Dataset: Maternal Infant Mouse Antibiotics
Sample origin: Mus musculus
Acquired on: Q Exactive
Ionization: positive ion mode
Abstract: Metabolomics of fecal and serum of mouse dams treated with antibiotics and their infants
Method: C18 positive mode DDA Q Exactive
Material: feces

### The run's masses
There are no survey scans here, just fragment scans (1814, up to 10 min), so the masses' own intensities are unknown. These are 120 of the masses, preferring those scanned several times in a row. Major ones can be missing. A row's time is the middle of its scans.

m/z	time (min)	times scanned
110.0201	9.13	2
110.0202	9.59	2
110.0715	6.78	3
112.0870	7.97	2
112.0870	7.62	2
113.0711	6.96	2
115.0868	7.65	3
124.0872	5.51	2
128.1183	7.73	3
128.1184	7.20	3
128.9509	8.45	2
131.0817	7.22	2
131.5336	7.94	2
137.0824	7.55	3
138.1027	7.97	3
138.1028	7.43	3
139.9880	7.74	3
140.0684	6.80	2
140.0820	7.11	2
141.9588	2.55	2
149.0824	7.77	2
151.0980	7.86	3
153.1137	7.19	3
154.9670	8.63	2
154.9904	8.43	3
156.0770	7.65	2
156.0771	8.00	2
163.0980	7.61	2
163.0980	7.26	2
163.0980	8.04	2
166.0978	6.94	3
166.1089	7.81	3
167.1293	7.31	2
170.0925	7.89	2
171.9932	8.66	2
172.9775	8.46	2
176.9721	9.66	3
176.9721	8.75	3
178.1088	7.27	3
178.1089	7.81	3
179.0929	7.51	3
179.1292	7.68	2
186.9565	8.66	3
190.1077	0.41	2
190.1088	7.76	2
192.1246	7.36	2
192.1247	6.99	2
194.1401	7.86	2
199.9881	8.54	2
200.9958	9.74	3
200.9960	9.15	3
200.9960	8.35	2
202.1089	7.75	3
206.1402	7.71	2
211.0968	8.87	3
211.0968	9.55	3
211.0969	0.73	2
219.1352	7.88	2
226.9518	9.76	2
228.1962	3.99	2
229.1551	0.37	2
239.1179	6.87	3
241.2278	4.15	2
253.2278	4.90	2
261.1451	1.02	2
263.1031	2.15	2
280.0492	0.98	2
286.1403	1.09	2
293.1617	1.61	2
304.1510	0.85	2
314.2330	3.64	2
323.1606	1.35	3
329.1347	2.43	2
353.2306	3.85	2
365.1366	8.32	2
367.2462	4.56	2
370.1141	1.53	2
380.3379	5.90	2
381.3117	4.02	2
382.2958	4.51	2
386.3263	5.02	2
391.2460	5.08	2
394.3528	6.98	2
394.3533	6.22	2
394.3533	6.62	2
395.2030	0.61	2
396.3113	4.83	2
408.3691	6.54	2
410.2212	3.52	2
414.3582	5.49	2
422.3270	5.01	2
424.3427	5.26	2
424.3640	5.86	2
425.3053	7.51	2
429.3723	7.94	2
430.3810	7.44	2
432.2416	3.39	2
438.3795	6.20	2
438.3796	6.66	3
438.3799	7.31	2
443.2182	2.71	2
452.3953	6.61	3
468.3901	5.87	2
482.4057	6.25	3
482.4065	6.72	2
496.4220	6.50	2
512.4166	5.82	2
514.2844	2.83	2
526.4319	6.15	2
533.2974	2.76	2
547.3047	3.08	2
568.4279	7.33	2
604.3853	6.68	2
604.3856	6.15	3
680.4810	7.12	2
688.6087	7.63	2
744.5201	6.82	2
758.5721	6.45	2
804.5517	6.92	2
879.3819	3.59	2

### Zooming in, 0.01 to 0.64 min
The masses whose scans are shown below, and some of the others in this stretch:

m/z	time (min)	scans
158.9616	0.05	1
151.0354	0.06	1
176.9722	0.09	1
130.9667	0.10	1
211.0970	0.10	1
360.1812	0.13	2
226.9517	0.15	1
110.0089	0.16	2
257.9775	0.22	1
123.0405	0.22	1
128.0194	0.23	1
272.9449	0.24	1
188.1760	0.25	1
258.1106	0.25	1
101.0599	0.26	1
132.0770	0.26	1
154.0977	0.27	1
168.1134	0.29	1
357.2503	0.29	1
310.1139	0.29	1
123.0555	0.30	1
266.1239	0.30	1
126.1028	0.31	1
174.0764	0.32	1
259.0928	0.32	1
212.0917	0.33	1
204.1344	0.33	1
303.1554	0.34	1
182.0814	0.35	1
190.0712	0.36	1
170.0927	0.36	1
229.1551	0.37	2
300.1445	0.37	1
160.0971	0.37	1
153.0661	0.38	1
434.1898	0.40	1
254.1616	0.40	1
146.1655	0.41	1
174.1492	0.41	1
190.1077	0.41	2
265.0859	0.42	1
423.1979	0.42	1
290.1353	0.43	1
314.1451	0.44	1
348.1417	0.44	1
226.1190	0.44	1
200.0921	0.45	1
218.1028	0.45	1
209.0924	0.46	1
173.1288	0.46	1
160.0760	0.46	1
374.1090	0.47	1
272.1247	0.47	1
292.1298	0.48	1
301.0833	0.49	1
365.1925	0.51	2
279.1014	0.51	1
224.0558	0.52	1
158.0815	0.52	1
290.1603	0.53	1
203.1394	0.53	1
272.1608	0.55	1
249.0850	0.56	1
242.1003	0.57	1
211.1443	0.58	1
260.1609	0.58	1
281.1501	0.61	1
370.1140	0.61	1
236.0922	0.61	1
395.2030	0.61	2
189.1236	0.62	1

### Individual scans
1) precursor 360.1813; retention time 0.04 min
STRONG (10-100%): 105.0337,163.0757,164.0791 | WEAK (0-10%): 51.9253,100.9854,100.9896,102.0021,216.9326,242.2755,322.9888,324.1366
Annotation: [M+NH4]+ of C20H22O5; best candidate, uncertain: Di(propylene glycol) dibenzoate, CC(COCC(C)OC(=O)c1ccccc1)OC(=O)c1ccccc1. Class: Benzene and substituted derivatives.
Assigned peaks:
163.0757: C10H11O2+
105.0337: C7H5O+
Candidates for C20H22O5 [M+NH4]+, with the chance of each:
Di(propylene glycol) dibenzoate, CC(COCC(C)OC(=O)c1ccccc1)OC(=O)c1ccccc1: 0.62
2-(2-benzoyloxypropoxy)propyl benzoate, CC(COC(=O)c1ccccc1)OCC(C)OC(=O)c1ccccc1: 0.14
2-(1-benzoyloxypropan-2-yloxy)propyl benzoate, CC(COC(=O)c1ccccc1)OC(C)COC(=O)c1ccccc1: 0.06
3-(3-benzoyloxypropoxy)propyl benzoate, O=C(OCCCOCCCOC(=O)c1ccccc1)c1ccccc1: 0.04
something else: 0.14

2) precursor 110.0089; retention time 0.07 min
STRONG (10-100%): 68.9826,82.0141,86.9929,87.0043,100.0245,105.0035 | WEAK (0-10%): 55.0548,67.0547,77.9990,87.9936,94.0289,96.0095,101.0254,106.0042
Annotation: Reads as magnesium adduct ion (MgC3H4NO2+).

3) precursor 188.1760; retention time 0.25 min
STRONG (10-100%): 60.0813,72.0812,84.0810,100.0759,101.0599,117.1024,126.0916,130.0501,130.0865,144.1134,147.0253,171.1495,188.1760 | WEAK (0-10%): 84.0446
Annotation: Likely formula C9H21N3O ([M+H]+, ion C9H22N3O+).
Assigned peaks:
188.1760: C9H22N3O+ precursor
171.1495: C9H19N2O+ (NH3 lost)
144.1134: C6H14N3O+ (C3H8 lost)
117.1024: C5H13N2O+ (C4H9N lost)
100.0759: C5H10NO+ (C4H12N2 lost)
84.0810: C5H10N+
84.0446: C4H6NO+
72.0812: C4H10N+
60.0813: C3H10N+

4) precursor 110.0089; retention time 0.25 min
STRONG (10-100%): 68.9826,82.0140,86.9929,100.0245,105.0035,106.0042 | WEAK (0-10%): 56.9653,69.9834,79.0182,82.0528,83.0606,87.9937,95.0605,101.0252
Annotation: Reads as magnesium adduct ion (MgC3H4NO2+).

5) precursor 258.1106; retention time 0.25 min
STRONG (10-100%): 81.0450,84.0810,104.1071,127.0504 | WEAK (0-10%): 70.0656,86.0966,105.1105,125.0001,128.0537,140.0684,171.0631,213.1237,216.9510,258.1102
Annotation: The ion is C8H21NO6P+. A better scan would help confirm this.

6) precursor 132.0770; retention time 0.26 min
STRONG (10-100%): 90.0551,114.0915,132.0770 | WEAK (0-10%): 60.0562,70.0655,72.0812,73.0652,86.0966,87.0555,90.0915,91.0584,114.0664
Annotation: Likely Creatine, CN(CC(=O)O)C(=N)N (C4H9N3O2, [M+H]+). Class: Carboxylic acids and derivatives.
Assigned peaks:
132.0770: C4H10N3O2+ precursor
90.0551: C3H8NO2+ (CH2N2 lost)
Candidates for C4H9N3O2 [M+H]+, with the chance of each:
Creatine, CN(CC(=O)O)C(=N)N: 0.87
something else: 0.13

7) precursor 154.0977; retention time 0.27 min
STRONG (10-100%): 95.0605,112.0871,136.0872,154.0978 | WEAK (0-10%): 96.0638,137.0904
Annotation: Likely N-Acetylhistamine, CC(=O)NCCc1c[nH]cn1 (C7H11N3O, [M+H]+).
Assigned peaks:
154.0978: C7H12N3O+ precursor
136.0872: C7H10N3+ (H2O lost)
112.0871: C5H10N3+ (C2H2O lost)
95.0605: C5H7N2+ (C2H5NO lost)
Candidates for C7H11N3O [M+H]+, with the chance of each:
N-Acetylhistamine, CC(=O)NCCc1c[nH]cn1: 0.88
something else: 0.12

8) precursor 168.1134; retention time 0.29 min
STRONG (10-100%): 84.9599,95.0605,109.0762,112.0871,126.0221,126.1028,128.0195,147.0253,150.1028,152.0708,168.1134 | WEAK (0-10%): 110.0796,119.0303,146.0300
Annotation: Likely formula C8H13N3O ([M+H]+, ion C8H14N3O+).
Assigned peaks:
168.1134: C8H14N3O+ precursor
150.1028: C8H12N3+ (H2O lost)
126.1028: C6H12N3+ (C2H2O lost)
112.0871: C5H10N3+ (C3H4O lost)
109.0762: C6H9N2+ (C2H5NO lost)
95.0605: C5H7N2+ (C3H7NO lost)

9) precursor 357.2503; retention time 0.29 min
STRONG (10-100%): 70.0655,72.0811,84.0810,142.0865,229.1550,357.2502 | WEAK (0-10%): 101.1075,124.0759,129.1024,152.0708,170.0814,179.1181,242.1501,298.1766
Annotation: Best ion formula, uncertain: C17H33N4O4+. This spectrum alone may not be enough to confirm it.
Assigned peaks:
357.2502: C17H33N4O4+ precursor
298.1766: C14H24N3O4+ (C3H9N lost)
242.1501: C11H20N3O3+
229.1550: C11H21N2O3+
179.1181: C10H15N2O+
170.0814: C8H12NO3+
152.0708: C8H10NO2+
142.0865: C7H12NO2+
129.1024: C6H13N2O+
124.0759: C7H10NO+
101.1075: C5H13N2+
84.0810: C5H10N+
72.0811: C4H10N+
70.0655: C4H8N+

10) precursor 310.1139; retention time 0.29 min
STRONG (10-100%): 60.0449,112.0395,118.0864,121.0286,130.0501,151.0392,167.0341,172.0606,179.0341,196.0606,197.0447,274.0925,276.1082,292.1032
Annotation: [M+H]+ of C11H19NO9; best candidate, uncertain: N-acetylneuraminate, CC(=O)NC1C(O)CC(O)(C(=O)O)OC1C(O)C(O)CO. Class: Organooxygen compounds.
Assigned peaks:
292.1032: C11H18NO8+ (H2O lost)
274.0925: C11H16NO7+ (2 H2O lost)
197.0447: C9H9O5+
196.0606: C9H10NO4+
179.0341: C9H7O4+
172.0606: C7H10NO4+
167.0341: C8H7O4+
151.0392: C8H7O3+
130.0501: C5H8NO3+
121.0286: C7H5O2+
118.0864: C5H12NO2+
112.0395: C5H6NO2+
60.0449: C2H6NO+
Candidates for C11H19NO9 [M+H]+, with the chance of each:
N-acetylneuraminate, CC(=O)NC1C(O)CC(O)(C(=O)O)OC1C(O)C(O)CO: 0.66
Aceneuramic acid, CC(=O)NC(C(O)CC(=O)C(=O)O)C(O)C(O)C(O)CO: 0.06
something else: 0.28

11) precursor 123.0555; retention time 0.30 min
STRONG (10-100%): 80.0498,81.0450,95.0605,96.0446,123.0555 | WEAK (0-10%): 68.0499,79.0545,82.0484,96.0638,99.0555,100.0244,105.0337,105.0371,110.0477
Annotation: The ion is C6H7N2O+.
Assigned peaks:
123.0555: C6H7N2O+ precursor
96.0446: C5H6NO+ (HCN lost)
95.0605: C5H7N2+ (CO lost)
81.0450: C4H5N2+ (C2H2O lost)
80.0498: C5H6N+ (HNCO lost)

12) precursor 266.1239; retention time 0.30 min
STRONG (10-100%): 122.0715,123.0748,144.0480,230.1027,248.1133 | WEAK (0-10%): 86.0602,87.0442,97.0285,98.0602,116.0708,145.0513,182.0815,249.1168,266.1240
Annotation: The ion is C10H20NO7+.

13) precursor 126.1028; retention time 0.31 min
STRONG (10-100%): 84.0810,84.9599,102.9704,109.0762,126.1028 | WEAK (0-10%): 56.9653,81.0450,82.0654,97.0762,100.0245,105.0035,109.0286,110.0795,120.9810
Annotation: Likely formula C6H11N3 ([M+H]+, ion C6H12N3+).
Assigned peaks:
126.1028: C6H12N3+ precursor
109.0762: C6H9N2+ (NH3 lost)
97.0762: C5H9N2+ (CH3N lost)
84.0810: C5H10N+ (CH2N2 lost)
82.0654: C5H8N+ (CH4N2 lost)

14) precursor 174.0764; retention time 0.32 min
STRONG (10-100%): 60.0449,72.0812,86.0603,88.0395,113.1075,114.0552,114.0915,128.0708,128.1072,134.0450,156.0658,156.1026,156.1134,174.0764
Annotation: Likely formula C7H11NO4 ([M+H]+, ion C7H12NO4+).
Assigned peaks:
174.0764: C7H12NO4+ precursor
156.0658: C7H10NO3+ (H2O lost)
134.0450: C4H8NO4+ (C3H4 lost)
128.0708: C6H10NO2+ (CH2O2 lost)
114.0552: C5H8NO2+ (C2H4O2 lost)
88.0395: C3H6NO2+ (C4H6O2 lost)
86.0603: C4H8NO+ (C3H4O3 lost)
72.0812: C4H10N+
60.0449: C2H6NO+

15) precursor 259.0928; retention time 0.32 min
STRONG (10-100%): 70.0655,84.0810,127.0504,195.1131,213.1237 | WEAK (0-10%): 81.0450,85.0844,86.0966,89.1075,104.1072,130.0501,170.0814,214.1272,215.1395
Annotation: Likely formula C10H14N2O6 ([M+H]+, ion C10H15N2O6+).
Assigned peaks:
170.0814: C8H12NO3+ (C2H3NO3 lost)
130.0501: C5H8NO3+
127.0504: C5H7N2O2+
86.0966: C5H12N+
84.0810: C5H10N+
81.0450: C4H5N2+
70.0655: C4H8N+

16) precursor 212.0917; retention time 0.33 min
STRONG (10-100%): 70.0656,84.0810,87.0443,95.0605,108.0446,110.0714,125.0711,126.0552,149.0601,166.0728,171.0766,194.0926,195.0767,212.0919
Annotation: Best ion formula, uncertain: C10H14NO4+.
Assigned peaks:
212.0919: C10H14NO4+ precursor
149.0601: C9H9O2+ (CH5NO2 lost)
126.0552: C6H8NO2+ (C4H6O2 lost)
108.0446: C6H6NO+
87.0443: C4H7O2+
84.0810: C5H10N+
70.0656: C4H8N+

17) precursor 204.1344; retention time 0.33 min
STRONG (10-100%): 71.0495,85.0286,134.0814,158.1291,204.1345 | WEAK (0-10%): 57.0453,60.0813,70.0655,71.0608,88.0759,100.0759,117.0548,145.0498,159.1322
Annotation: Likely formula C8H17N3O3 ([M+H]+, ion C8H18N3O3+).
Assigned peaks:
204.1345: C8H18N3O3+ precursor
158.1291: C7H16N3O+ (CH2O2 lost)
134.0814: C5H12NO3+ (C3H6N2 lost)
117.0548: C5H9O3+ (C3H9N3 lost)
100.0759: C5H10NO+
88.0759: C4H10NO+
85.0286: C4H5O2+
71.0608: C3H7N2+
71.0495: C4H7O+
70.0655: C4H8N+
60.0813: C3H10N+
57.0453: C2H5N2+
Candidates for C8H17N3O3 [M+H]+, with the chance of each:
CN=C(NC)NCCCC(O)C(=O)O (in silico): 0.19
something else: 0.81

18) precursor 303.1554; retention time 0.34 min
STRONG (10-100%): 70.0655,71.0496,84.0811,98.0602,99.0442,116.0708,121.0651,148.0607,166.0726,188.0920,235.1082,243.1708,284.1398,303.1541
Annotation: The ion is C13H23N2O6+. Class: Carboxylic acids and derivatives. A better scan would help confirm this.
Assigned peaks:
303.1541: C13H23N2O6+ precursor
235.1082: C12H15N2O3+
188.0920: C8H14NO4+
148.0607: C5H10NO4+
121.0651: C8H9O+
116.0708: C5H10NO2+
99.0442: C5H7O2+
98.0602: C5H8NO+
84.0811: C5H10N+
71.0496: C4H7O+
70.0655: C4H8N+

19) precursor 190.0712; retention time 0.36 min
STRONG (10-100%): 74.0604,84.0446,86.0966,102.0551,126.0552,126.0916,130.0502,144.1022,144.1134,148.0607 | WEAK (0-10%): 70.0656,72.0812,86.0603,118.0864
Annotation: [M+H]+ of C7H11NO5; best candidate, uncertain: N-acetyl-dl-glutamic acid, CC(=O)NC(CCC(=O)O)C(=O)O. Class: Carboxylic acids and derivatives.
Assigned peaks:
148.0607: C5H10NO4+ (C2H2O lost)
130.0502: C5H8NO3+ (C2H4O2 lost)
126.0552: C6H8NO2+ (CH2O2 + H2O lost)
118.0864: C5H12NO2+ (C2O3 lost)
102.0551: C4H8NO2+ (C3H4O3 lost)
86.0603: C4H8NO+
84.0446: C4H6NO+
74.0604: C3H8NO+
72.0812: C4H10N+
70.0656: C4H8N+
Candidates for C7H11NO5 [M+H]+, with the chance of each:
N-acetyl-dl-glutamic acid, CC(=O)NC(CCC(=O)O)C(=O)O: 0.55
something else: 0.45

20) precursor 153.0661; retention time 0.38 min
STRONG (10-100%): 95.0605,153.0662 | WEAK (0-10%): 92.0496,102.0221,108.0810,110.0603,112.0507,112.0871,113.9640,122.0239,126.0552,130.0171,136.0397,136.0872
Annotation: Likely formula C7H8N2O2 ([M+H]+, ion C7H9N2O2+).
Assigned peaks:
153.0662: C7H9N2O2+ precursor
136.0397: C7H6NO2+ (NH3 lost)
126.0552: C6H8NO2+ (HCN lost)
122.0239: C6H4NO2+ (CH5N lost)
110.0603: C6H8NO+ (HNCO lost)
95.0605: C5H7N2+ (C2H2O2 lost)
92.0496: C6H6N+ (CH3NO2 lost)
Candidates for C7H8N2O2 [M+H]+, with the chance of each:
N1-Methyl-2-pyridone-5-carboxamide, Cn1cc(C(N)=O)ccc1=O: 0.34
something else: 0.66

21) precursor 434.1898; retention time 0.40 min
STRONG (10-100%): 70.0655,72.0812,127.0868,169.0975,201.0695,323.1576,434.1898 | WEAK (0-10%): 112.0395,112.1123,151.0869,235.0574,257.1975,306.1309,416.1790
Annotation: Likely formula C17H31N5O4S2 ([M+H]+, ion C17H32N5O4S2+). Class: Carboxylic acids and derivatives.
Assigned peaks:
434.1898: C17H32N5O4S2+ precursor
416.1790: C17H30N5O3S2+ (H2O lost)
323.1576: C12H27N4O2S2+
306.1309: C12H24N3O2S2+
257.1975: C12H25N4O2+
169.0975: C8H13N2O2+
151.0869: C8H11N2O+
127.0868: C6H11N2O+
112.1123: C7H14N+
112.0395: C5H6NO2+
72.0812: C4H10N+
70.0655: C4H8N+

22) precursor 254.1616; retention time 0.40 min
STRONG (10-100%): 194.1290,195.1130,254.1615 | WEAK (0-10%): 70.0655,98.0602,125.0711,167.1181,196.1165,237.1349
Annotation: Tentatively Verpacamide A, NC(N)=NCCCC1NC(=O)C2CCCN2C1=O or a related isomer (C11H19N5O2, [M+H]+). Class: Carboxylic acids and derivatives.
Assigned peaks:
254.1615: C11H20N5O2+ precursor
237.1349: C11H17N4O2+ (NH3 lost)
195.1130: C10H15N2O2+ (CH5N3 lost)
194.1290: C10H16N3O+ (CH4N2O lost)
167.1181: C9H15N2O+ (C2H5N3O lost)

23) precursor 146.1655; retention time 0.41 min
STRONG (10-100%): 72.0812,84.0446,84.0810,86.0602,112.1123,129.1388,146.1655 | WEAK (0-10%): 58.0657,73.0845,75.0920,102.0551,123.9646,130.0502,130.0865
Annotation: Best structure, with high confidence: spermidine, NCCCCNCCCN (C7H19N3, [M+H]+). Class: Organonitrogen compounds.
Assigned peaks:
146.1655: C7H20N3+ precursor
129.1388: C7H17N2+ (NH3 lost)
75.0920: C3H11N2+ (C4H9N lost)
72.0812: C4H10N+ (C3H10N2 lost)
58.0657: C3H8N+ (C4H12N2 lost)
Candidates for C7H19N3 [M+H]+, with the chance of each:
spermidine, NCCCCNCCCN: 0.92
something else: 0.08

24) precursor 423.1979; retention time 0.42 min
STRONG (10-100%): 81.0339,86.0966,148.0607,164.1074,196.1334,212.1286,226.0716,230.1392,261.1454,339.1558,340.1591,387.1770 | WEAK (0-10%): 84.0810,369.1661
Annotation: Likely formula C17H30N2O10 ([M+H]+, ion C17H31N2O10+). Class: Carboxylic acids and derivatives.
Assigned peaks:
387.1770: C17H27N2O8+ (2 H2O lost)
369.1661: C17H25N2O7+ (3 H2O lost)
339.1558: C16H23N2O6+
261.1454: C11H21N2O5+
230.1392: C11H20NO4+
226.0716: C10H12NO5+
212.1286: C11H18NO3+
196.1334: C11H18NO2+
164.1074: C10H14NO+
148.0607: C5H10NO4+
86.0966: C5H12N+
84.0810: C5H10N+
81.0339: C5H5O+
Candidates for C17H30N2O10 [M+H]+, with the chance of each:
N-Fructosyl isoleucylglutamate, CCC(C)C(NCC1(O)OCC(O)C(O)C1O)C(=O)NC(CCC(=O)O)C(=O)O: 0.14
CC(C)CC(NCC(=O)C(O)C(O)C(O)CO)C(=O)NC(CCC(=O)O)C(=O)O (in silico): 0.10
something else: 0.76

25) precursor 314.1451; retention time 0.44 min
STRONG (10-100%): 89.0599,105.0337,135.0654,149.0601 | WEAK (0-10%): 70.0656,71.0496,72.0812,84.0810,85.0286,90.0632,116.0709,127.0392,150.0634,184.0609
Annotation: The ion is C11H24NO9+.
Assigned peaks:
149.0601: C9H9O2+
135.0654: C5H11O4+
105.0337: C7H5O+
89.0599: C4H9O2+
85.0286: C4H5O2+
71.0496: C4H7O+

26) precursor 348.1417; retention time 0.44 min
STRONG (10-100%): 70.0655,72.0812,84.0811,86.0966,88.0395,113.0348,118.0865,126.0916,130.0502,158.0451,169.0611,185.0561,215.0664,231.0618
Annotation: Fragments with one fitting formula: 169.0611 C7H9N2O3+, 158.0451 C6H8NO4+, 130.0502 C5H8NO3+, 126.0916 C7H12NO+, 118.0865 C5H12NO2+, 113.0348 C4H5N2O2+, 88.0395 C3H6NO2+, 86.0966 C5H12N+, 84.0811 C5H10N+, 72.0812 C4H10N+, 70.0655 C4H8N+. Commonly read as 86.0966 (leucine or isoleucine immonium), 84.0811 (lysine or pipecolate immonium), 70.0655 (proline immonium), though other structures fit. Candidate ion formulas, none certain: C14H26N3O3S2+ 0.10.

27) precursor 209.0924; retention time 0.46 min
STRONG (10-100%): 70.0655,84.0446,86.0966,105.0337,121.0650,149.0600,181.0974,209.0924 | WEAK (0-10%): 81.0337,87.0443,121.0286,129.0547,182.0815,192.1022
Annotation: The ion is C10H13N2O3+. Class: Diazines.
Assigned peaks:
209.0924: C10H13N2O3+ precursor
182.0815: C9H12NO3+ (HCN lost)
181.0974: C9H13N2O2+ (CO lost)
149.0600: C9H9O2+ (CH4N2O lost)
129.0547: C6H9O3+ (C4H4N2 lost)
121.0650: C8H9O+ (C2H4N2O2 lost)
121.0286: C7H5O2+ (C3H8N2O lost)
105.0337: C7H5O+
87.0443: C4H7O2+
84.0446: C4H6NO+
81.0337: C5H5O+
70.0655: C4H8N+

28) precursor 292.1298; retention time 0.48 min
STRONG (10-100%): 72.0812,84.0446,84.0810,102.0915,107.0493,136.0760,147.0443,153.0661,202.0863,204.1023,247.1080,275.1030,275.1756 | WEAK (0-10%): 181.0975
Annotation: Likely formula C14H17N3O4 ([M+H]+, ion C14H18N3O4+). Class: Carboxylic acids and derivatives.
Assigned peaks:
275.1030: C14H15N2O4+ (NH3 lost)
247.1080: C13H15N2O3+ (CH3NO lost)
204.1023: C12H14NO2+ (C2H4N2O2 lost)
202.0863: C12H12NO2+ (C2H6N2O2 lost)
181.0975: C9H13N2O2+
153.0661: C7H9N2O2+
147.0443: C9H7O2+
136.0760: C8H10NO+
107.0493: C7H7O+
102.0915: C5H12NO+
84.0810: C5H10N+
84.0446: C4H6NO+
72.0812: C4H10N+
Candidates for C14H17N3O4 [M+H]+, with the chance of each:
NC(=O)CCC1NC(=O)C(Cc2ccc(O)cc2)NC1=O (in silico): 0.20
something else: 0.80

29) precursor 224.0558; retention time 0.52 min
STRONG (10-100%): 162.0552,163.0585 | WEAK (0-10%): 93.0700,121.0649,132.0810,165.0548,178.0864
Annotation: Likely formula C10H9NO5 ([M+H]+, ion C10H10NO5+).
Assigned peaks:
165.0548: C9H9O3+ (CHNO2 lost)
162.0552: C9H8NO2+ (CH2O3 lost)
Candidates for C10H9NO5 [M+H]+, with the chance of each:
2,3-dihydro-3,5-dihydroxy-2-oxo-3-indoleacetic acid, O=C(O)CC1(O)C(=O)Nc2ccc(O)cc21: 0.40
CC1(OC(=O)O)CC2=CC(=O)C(=O)C=C2N1: 0.05
4,6-dihydroxy-2-oxo-1,3-dihydroquinoline-4-carboxylic acid, O=C1CC(O)(C(=O)O)c2cc(O)ccc2N1: 0.04
something else: 0.51

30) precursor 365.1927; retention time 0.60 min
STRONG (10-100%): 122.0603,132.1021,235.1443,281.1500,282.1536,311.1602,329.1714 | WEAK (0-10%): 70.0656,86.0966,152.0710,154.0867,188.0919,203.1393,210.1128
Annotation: Likely formula C15H28N2O8 ([M+H]+, ion C15H29N2O8+).
Assigned peaks:
329.1714: C15H25N2O6+ (2 H2O lost)
311.1602: C15H23N2O5+ (3 H2O lost)
281.1500: C14H21N2O4+
235.1443: C13H19N2O2+
203.1393: C9H19N2O3+
188.0919: C8H14NO4+
154.0867: C8H12NO2+
152.0710: C8H10NO2+
132.1021: C6H14NO2+
122.0603: C7H8NO+
86.0966: C5H12N+
70.0656: C4H8N+

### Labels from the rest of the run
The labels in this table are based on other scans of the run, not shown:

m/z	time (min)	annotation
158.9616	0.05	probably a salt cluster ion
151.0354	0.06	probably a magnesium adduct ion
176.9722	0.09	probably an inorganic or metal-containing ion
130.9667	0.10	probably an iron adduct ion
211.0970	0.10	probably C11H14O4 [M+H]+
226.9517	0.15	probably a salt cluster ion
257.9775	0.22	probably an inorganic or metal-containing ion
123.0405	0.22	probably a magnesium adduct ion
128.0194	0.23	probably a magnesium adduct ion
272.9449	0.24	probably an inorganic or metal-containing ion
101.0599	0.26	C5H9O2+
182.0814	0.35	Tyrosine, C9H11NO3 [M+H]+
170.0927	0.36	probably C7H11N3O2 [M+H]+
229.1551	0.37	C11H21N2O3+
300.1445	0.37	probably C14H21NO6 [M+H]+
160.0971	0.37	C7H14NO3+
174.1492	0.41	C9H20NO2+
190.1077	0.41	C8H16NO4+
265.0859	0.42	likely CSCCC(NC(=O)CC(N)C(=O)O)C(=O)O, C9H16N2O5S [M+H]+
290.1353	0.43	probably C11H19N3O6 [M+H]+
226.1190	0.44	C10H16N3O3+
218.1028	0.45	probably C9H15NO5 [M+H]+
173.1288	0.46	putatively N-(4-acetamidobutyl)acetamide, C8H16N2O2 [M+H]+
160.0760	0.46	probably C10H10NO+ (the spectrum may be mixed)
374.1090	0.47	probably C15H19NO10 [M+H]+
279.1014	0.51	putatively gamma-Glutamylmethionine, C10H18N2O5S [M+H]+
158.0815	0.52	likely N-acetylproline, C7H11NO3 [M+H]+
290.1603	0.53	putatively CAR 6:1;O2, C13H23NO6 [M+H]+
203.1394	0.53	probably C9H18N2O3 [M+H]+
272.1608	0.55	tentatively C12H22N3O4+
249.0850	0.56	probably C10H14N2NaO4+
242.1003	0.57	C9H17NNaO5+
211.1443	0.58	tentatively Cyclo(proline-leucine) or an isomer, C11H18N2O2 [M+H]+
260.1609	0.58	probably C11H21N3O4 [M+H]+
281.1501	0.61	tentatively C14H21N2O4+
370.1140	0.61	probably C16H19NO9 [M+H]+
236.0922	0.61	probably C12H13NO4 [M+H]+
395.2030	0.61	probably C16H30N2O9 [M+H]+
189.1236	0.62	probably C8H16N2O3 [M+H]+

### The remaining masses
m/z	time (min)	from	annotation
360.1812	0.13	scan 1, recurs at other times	tentatively Di(propylene glycol) dibenzoate, C20H22O5 [M+NH4]+, usually a lab contaminant (perhaps background, or a peak's tail)
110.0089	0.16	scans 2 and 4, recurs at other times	probably a magnesium adduct ion (perhaps background, or a peak's tail)
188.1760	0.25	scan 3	probably C9H21N3O [M+H]+
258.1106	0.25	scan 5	probably C8H21NO6P+
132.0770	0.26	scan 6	likely Creatine, C4H9N3O2 [M+H]+
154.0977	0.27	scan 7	likely N-Acetylhistamine, C7H11N3O [M+H]+
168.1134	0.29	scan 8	probably C8H13N3O [M+H]+
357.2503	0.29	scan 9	tentatively C17H33N4O4+
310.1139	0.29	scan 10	tentatively N-acetylneuraminate, C11H19NO9 [M+H]+
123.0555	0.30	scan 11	C6H7N2O+
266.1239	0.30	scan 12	probably C10H20NO7+
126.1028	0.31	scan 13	probably C6H11N3 [M+H]+
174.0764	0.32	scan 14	probably C7H11NO4 [M+H]+
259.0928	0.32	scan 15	probably C10H14N2O6 [M+H]+
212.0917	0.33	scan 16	tentatively C10H14NO4+
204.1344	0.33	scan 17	probably C8H17N3O3 [M+H]+
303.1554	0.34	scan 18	probably C13H23N2O6+
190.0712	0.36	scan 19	tentatively N-acetyl-dl-glutamic acid, C7H11NO5 [M+H]+
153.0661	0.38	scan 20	probably C7H8N2O2 [M+H]+
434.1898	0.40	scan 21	probably C17H31N5O4S2 [M+H]+
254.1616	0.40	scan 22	tentatively Verpacamide A or an isomer, C11H19N5O2 [M+H]+
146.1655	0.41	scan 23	spermidine, C7H19N3 [M+H]+
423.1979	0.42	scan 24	probably C17H30N2O10 [M+H]+
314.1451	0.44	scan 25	C11H24NO9+
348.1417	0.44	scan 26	unknown
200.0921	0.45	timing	probably [M+H-H2O]+ of the molecule that gives 218.1028 (C9H15NO5)
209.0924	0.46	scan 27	C10H13N2O3+
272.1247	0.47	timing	probably [M+H-H2O]+ of the molecule that gives 290.1353 (C11H19N3O6)
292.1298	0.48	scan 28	probably C14H17N3O4 [M+H]+
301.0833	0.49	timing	probably [M+Na]+ of the molecule that gives 279.1014 (putatively gamma-Glutamylmethionine)
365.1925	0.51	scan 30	probably C15H28N2O8 [M+H]+
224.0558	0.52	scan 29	probably C10H9NO5 [M+H]+

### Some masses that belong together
- At 0.43 min, 2 masses probably come from one molecule, C11H19N3O6: 290.1353 [M+H]+ and 272.1247 [M+H-H2O]+.
- At 0.45 min, 2 masses probably come from one molecule, C9H15NO5: 218.1028 [M+H]+ and 200.0921 [M+H-H2O]+.
- At 0.51 min, 2 masses probably come from one molecule, putatively gamma-Glutamylmethionine (C10H18N2O5S): 279.1014 [M+H]+ and 301.0833 [M+Na]+.